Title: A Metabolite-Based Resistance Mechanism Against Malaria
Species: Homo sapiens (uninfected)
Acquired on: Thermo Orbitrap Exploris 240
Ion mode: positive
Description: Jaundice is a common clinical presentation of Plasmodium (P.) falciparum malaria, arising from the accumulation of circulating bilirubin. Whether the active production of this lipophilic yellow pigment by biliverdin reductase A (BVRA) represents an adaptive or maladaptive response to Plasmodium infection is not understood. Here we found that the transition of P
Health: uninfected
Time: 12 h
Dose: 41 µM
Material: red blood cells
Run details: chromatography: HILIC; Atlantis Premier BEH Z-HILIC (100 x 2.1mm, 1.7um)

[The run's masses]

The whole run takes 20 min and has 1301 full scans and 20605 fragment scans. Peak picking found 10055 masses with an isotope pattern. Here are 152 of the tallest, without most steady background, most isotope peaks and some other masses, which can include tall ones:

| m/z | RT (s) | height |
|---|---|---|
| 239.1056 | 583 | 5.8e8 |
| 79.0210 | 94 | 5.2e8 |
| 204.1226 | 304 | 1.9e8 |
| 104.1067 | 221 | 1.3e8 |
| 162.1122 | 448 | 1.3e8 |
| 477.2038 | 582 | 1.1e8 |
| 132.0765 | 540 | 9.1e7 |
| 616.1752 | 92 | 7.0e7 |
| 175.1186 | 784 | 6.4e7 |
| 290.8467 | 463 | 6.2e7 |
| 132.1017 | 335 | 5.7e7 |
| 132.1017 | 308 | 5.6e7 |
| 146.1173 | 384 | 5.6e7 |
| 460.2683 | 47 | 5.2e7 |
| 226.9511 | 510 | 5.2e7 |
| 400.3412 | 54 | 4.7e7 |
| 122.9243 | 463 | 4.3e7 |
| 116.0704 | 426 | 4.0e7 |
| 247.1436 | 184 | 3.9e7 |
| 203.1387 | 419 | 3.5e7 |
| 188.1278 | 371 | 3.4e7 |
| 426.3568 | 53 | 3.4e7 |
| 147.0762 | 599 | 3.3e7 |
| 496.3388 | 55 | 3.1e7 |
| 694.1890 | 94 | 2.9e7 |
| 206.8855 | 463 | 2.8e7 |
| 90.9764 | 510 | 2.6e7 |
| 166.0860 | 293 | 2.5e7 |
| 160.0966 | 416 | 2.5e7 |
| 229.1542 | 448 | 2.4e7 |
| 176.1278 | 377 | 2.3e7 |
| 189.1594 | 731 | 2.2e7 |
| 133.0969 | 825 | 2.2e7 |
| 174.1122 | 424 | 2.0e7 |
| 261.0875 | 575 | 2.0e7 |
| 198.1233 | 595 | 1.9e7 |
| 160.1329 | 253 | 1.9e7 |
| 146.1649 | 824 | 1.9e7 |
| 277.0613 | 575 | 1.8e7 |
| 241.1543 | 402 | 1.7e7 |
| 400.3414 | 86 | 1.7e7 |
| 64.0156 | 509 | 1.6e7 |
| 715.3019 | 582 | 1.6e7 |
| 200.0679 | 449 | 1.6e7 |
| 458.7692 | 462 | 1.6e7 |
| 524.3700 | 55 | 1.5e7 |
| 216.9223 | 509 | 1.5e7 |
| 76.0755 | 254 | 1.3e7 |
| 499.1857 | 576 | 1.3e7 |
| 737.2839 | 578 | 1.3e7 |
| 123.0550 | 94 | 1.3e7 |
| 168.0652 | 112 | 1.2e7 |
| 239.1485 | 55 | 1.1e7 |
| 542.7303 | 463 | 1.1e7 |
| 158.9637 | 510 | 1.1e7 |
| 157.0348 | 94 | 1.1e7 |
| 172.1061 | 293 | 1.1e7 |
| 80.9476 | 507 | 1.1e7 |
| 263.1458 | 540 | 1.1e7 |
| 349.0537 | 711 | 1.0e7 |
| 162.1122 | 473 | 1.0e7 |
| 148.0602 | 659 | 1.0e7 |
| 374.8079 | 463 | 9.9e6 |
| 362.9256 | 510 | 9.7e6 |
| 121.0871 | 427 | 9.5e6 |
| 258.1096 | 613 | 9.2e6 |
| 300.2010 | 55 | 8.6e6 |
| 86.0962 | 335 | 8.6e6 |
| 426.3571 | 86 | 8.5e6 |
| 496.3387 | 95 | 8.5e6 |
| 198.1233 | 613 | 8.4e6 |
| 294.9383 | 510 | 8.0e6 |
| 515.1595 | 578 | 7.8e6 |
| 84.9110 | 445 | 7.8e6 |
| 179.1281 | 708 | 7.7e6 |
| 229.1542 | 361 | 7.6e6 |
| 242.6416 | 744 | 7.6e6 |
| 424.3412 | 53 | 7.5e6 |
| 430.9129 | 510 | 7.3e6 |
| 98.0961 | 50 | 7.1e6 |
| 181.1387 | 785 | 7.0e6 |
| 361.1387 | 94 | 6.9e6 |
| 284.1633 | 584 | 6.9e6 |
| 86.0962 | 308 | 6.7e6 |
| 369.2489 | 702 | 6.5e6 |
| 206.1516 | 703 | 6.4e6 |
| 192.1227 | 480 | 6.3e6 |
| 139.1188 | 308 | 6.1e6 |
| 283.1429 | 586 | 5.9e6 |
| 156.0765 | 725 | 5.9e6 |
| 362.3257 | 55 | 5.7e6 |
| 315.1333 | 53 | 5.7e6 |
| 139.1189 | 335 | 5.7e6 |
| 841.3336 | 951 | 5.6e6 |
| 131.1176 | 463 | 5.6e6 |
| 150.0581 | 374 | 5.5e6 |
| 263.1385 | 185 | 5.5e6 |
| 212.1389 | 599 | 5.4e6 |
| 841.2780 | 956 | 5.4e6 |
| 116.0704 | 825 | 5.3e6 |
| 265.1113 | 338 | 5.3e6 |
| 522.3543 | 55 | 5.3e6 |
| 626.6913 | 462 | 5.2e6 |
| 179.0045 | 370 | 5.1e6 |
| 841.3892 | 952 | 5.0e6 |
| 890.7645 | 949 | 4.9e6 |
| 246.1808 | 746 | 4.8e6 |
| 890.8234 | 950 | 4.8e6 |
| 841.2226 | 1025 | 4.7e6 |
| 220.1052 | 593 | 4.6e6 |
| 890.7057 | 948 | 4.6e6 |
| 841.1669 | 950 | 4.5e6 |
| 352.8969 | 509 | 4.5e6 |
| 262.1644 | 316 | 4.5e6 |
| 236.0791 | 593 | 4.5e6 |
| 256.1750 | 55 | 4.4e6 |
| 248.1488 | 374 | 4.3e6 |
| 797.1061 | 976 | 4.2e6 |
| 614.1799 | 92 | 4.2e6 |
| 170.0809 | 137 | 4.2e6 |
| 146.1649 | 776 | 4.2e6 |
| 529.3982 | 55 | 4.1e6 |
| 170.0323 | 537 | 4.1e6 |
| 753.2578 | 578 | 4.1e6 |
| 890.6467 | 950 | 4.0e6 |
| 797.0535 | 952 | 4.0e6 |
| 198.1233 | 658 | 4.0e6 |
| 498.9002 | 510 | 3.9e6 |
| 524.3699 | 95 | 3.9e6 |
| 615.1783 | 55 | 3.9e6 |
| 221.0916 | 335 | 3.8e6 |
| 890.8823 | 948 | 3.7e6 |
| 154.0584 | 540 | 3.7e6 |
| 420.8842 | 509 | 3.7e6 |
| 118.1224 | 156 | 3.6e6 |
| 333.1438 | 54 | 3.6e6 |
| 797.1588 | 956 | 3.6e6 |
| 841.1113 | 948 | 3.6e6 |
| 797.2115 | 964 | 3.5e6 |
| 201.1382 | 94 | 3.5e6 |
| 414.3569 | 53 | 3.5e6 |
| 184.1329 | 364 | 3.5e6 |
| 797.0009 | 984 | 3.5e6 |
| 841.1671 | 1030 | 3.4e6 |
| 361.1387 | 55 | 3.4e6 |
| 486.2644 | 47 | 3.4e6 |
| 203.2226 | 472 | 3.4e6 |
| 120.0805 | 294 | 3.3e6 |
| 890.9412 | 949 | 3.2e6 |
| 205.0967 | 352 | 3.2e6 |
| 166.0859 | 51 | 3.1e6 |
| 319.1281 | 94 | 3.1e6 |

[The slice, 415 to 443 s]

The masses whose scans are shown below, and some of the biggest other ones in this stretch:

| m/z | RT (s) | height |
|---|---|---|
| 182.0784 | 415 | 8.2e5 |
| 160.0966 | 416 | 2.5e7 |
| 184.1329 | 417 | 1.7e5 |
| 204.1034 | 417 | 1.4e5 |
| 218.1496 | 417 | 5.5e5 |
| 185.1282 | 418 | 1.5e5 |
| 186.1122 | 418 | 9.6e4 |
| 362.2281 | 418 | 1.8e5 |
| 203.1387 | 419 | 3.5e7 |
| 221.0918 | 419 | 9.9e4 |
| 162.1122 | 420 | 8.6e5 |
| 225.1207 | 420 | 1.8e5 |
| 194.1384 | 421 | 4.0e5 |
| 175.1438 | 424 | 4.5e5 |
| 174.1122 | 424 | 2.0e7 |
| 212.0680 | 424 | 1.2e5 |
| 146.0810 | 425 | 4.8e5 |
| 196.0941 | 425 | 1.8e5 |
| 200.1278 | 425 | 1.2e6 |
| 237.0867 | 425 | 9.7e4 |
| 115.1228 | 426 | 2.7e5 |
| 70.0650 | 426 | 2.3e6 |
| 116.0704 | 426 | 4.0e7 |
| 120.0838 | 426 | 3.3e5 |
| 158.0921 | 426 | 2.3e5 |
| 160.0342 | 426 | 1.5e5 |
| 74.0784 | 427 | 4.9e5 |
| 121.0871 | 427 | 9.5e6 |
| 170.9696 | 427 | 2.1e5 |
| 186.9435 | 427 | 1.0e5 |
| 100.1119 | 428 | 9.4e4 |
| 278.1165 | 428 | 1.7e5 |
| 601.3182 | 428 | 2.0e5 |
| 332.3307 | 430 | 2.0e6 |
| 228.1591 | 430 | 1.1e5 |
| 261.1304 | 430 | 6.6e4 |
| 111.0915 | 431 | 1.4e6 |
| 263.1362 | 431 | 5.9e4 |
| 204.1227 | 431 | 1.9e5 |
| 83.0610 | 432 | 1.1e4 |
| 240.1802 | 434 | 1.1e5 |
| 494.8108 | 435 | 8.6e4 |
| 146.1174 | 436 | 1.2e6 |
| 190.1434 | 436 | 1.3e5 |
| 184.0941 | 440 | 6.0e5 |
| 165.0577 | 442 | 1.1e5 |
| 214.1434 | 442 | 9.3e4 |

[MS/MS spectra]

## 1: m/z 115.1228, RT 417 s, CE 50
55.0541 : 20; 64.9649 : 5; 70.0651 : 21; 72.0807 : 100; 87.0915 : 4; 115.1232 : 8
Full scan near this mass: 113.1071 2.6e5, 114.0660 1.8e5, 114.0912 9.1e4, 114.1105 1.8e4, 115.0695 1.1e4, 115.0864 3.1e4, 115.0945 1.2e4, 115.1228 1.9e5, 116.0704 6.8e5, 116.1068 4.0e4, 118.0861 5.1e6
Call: Losses from the precursor: C2H7N to 70.0651. Ion C6H15N2+, likely [M+H]+ of C6H14N2; structure open.
Candidates for C6H14N2 [M+H]+, with the chance of each: 0.05 2,4,5-trimethylimidazolidine, CC1NC(C)C(C)N1; 0.04 2-methyl-1,3-diazepane, CC1NCCCCN1; 0.04 N'-ethenylbutane-1,4-diamine, C=CNCCCCN; 0.03 2-(aziridin-1-yl)-2-methylpropan-1-amine, CC(C)(CN)N1CC1; 0.84 not listed

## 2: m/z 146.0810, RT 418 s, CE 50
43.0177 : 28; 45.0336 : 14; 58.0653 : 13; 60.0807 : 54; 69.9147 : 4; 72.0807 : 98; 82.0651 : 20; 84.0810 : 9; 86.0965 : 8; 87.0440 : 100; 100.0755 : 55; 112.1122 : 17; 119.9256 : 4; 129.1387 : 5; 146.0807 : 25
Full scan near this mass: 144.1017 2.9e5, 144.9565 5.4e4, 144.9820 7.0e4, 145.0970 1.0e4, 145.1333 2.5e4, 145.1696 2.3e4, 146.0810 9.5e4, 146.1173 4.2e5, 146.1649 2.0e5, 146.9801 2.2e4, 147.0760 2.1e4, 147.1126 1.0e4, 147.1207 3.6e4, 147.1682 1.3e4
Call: Losses from the precursor: CH2O2 to 100.0755, C2H2O3 to 72.0807, C3H2O3 to 60.0807. Ion C6H12NO3+, likely [M+H]+ of C6H11NO3; structure open. The spectrum may be mixed.

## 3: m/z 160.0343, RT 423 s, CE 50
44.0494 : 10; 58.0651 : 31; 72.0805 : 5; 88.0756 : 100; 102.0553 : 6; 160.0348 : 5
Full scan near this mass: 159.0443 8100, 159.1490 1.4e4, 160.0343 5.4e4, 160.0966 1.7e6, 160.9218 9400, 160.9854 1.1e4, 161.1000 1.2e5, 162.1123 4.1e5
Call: No confident formula. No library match. The spectrum may be mixed.

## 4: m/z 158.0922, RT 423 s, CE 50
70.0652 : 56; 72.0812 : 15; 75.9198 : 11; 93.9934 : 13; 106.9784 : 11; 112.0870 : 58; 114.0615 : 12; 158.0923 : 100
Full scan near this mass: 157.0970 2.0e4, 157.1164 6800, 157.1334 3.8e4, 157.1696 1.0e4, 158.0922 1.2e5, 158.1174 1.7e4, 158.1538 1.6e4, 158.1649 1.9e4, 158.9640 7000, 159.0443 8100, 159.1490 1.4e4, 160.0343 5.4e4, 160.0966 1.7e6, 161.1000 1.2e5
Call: Ion C6H12N3O2+, likely [M+H]+ of C6H11N3O2; structure open.

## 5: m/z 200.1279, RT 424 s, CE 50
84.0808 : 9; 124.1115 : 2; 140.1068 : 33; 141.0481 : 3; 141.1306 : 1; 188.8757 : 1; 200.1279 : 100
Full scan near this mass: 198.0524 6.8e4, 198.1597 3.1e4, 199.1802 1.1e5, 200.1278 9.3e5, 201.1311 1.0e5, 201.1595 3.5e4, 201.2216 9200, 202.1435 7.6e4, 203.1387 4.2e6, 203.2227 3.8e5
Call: The ion is C10H18NO3+.

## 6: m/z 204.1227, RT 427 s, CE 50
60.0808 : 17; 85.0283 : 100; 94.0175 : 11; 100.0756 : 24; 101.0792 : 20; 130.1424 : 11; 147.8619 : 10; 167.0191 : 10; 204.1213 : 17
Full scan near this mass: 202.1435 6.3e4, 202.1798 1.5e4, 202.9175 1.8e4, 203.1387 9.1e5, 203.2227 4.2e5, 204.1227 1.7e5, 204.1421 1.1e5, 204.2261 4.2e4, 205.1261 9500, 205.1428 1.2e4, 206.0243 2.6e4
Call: The ion is C9H18NO4+.

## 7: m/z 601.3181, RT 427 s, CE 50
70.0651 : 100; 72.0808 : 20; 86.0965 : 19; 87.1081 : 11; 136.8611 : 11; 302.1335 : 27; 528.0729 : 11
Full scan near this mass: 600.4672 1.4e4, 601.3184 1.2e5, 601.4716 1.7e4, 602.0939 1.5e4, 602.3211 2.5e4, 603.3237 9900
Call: Ion C26H45N6O10+, likely [M+H]+ of C26H44N6O10; structure open.

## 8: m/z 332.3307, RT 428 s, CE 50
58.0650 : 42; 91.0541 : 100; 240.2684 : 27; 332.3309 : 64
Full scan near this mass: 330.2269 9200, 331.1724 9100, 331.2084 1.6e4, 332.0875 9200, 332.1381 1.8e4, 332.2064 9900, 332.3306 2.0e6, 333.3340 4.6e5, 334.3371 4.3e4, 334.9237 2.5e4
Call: The ion is C23H42N+.

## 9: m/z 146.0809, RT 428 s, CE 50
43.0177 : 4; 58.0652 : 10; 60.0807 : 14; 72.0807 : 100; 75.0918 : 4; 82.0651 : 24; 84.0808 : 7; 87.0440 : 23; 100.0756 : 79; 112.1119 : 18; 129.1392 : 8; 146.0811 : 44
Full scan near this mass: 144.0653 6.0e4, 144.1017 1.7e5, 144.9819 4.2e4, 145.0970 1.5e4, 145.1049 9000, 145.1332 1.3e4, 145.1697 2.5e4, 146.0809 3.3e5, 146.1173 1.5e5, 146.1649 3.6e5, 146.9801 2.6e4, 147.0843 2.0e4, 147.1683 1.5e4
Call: Ion C6H12NO3+, likely [M+H]+ of C6H11NO3; structure open. Class: Carboxylic acids and derivatives.
Candidates for C6H11NO3 [M+H]+, with the chance of each: 0.17 3-amino-4-methyl-2-oxopentanoic acid, CC(C)C(N)C(=O)C(=O)O; 0.08 CN1CC(O)CC1C(=O)O; 0.06 O=C(O)C1CCC(O)CN1; 0.04 N-Isobutyrylglycine, CC(C)C(=O)NCC(=O)O; 0.65 not listed

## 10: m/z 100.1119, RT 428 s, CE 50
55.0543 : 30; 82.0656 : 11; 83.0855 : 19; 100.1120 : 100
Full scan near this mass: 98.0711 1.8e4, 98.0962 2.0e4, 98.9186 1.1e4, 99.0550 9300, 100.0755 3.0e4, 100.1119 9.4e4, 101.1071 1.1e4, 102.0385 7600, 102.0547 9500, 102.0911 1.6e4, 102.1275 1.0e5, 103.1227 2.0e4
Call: The ion is C6H14N+.

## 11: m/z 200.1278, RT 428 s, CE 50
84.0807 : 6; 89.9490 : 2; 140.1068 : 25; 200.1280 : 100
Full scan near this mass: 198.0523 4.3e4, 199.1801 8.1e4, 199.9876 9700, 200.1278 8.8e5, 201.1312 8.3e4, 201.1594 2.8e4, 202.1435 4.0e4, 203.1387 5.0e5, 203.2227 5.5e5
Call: The ion is C10H18NO3+.

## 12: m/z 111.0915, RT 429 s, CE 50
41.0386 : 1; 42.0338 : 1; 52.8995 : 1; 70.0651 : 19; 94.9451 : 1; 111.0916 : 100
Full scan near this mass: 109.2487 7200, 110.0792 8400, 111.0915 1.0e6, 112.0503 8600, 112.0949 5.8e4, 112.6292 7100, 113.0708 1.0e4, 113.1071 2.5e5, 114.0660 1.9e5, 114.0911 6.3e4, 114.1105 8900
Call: The ion is C6H11N2+.

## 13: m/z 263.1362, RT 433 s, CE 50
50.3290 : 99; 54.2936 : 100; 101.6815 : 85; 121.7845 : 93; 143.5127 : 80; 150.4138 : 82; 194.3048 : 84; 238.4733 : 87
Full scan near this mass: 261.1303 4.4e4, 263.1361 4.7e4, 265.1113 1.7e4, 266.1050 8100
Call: The ion is C12H20N2NaO3+. Another ion of the same compound would help confirm this. Some main peaks are unassigned, so the spectrum may be mixed.

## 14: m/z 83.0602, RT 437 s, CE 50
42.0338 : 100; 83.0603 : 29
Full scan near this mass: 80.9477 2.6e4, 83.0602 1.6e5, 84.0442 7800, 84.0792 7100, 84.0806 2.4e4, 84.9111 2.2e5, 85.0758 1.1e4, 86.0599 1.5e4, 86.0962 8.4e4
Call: The ion is C4H7N2+. A better scan would help confirm this.

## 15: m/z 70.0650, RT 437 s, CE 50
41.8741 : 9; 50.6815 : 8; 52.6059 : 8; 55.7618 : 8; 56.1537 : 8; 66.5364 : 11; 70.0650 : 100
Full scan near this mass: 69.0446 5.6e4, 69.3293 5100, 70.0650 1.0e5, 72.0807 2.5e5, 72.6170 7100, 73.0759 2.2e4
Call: The ion is C4H8N+. A better scan would help confirm this.

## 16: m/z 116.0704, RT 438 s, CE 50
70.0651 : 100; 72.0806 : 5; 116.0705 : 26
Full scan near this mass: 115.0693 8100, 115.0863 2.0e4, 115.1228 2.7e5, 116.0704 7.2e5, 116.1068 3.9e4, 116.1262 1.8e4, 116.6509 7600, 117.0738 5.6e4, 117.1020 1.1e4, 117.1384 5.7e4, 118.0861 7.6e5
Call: Losses from the precursor: CH2O2 to 70.0651. Ion C5H10NO2+, likely [M+H]+ of C5H9NO2; structure open. Class: Carboxylic acids and derivatives.
Candidates for C5H9NO2 [M+H]+, with the chance of each: 0.37 Proline, O=C(O)C1CCCN1; 0.63 not listed

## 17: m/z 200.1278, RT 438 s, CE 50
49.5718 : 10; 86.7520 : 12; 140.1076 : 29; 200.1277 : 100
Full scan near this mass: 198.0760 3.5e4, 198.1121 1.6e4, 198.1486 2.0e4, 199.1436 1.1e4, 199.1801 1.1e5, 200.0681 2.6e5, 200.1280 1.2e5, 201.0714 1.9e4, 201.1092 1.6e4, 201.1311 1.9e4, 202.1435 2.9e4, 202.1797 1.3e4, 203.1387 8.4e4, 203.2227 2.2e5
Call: Losses from the precursor: C2H4O2 to 140.1076. The ion is C10H18NO3+. A better scan would help confirm this. The spectrum may be mixed.

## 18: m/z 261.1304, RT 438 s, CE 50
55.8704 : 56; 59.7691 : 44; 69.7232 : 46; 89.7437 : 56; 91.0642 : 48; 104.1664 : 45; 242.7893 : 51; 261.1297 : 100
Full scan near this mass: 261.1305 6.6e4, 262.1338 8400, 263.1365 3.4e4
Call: Tentative composition C10H22NaO6+. Another ion of the same compound would help confirm this. Some main peaks are unassigned, so the spectrum may be mixed.

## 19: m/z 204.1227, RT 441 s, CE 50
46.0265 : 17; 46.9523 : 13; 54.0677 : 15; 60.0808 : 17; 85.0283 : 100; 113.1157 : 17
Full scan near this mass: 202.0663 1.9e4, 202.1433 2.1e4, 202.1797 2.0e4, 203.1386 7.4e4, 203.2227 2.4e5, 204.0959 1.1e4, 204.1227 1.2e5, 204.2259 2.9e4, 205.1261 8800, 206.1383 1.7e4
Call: Tentatively Acetylcarnitine, CC(=O)OC(CC(=O)O)C[N+](C)(C)C (C9H18NO4, [M]+).
Candidates for C9H18NO4 [M]+, with the chance of each: 0.61 Acetylcarnitine, CC(=O)OC(CC(=O)O)C[N+](C)(C)C; 0.39 not listed

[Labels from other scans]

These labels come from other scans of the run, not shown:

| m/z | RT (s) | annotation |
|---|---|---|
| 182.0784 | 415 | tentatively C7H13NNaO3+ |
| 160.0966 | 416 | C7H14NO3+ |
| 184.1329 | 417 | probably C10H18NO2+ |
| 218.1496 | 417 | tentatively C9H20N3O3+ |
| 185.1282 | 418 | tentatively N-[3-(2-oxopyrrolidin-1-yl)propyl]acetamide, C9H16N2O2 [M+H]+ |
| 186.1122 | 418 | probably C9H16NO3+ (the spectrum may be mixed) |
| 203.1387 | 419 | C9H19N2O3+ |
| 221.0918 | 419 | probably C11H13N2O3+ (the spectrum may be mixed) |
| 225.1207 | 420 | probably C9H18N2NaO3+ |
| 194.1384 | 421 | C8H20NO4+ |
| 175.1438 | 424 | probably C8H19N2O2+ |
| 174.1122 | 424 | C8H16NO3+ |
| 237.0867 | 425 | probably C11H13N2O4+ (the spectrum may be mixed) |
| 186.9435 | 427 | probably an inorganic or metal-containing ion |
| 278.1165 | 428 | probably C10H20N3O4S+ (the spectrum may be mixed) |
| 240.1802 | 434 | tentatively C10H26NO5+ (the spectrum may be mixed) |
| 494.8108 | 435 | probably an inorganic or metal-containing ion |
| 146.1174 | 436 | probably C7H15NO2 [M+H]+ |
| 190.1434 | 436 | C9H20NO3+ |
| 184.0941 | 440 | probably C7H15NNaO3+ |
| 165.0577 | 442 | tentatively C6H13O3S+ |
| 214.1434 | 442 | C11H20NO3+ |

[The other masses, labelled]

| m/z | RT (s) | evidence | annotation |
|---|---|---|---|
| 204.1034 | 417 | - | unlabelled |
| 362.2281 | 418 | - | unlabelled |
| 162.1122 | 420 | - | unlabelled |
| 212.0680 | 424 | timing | probably [M+K]+ of the molecule that gives 174.1122 (C8H15NO3) |
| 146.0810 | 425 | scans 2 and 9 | probably C6H11NO3 [M+H]+ (the spectrum may be mixed) |
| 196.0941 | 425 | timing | probably [M+Na]+ of the molecule that gives 174.1122 (C8H15NO3) |
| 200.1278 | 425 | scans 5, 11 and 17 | C10H18NO3+ |
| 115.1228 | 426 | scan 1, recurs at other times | probably C6H14N2 [M+H]+ (perhaps background, or a peak's tail) |
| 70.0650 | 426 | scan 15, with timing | C4H8N+, probably an in-source fragment of the molecule that gives 116.0704 (C5H9NO2) |
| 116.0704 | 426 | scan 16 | probably C5H9NO2 [M+H]+ |
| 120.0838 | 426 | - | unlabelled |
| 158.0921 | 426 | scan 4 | probably C6H11N3O2 [M+H]+ |
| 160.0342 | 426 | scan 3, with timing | probably [M+2Na-H]+ of the molecule that gives 116.0704 (C5H9NO2) |
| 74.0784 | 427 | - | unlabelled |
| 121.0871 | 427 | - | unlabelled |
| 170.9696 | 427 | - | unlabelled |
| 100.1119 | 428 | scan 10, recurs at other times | C6H14N+ (perhaps background, or a peak's tail) |
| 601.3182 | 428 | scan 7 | probably C26H44N6O10 [M+H]+ |
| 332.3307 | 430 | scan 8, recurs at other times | C23H42N+ (perhaps background, or a peak's tail) |
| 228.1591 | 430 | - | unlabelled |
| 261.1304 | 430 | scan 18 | tentatively C10H22NaO6+ (the spectrum may be mixed) |
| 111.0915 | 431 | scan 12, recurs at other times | C6H11N2+ (perhaps background, or a peak's tail) |
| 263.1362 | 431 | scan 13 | probably C12H20N2NaO3+ (the spectrum may be mixed) |
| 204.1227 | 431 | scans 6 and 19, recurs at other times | tentatively Acetylcarnitine, C9H18NO4 [M]+ (perhaps background, or a peak's tail) |
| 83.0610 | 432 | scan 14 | probably C4H7N2+ |

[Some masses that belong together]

- At 424 s, 3 masses probably come from one molecule, C8H15NO3: 174.1122 [M+H]+, 196.0941 [M+Na]+ and 212.0680 [M+K]+.
- At 426 s, 3 masses probably come from one molecule, C5H9NO2: 116.0704 [M+H]+, 160.0342 [M+2Na-H]+ and 70.0650 fragment.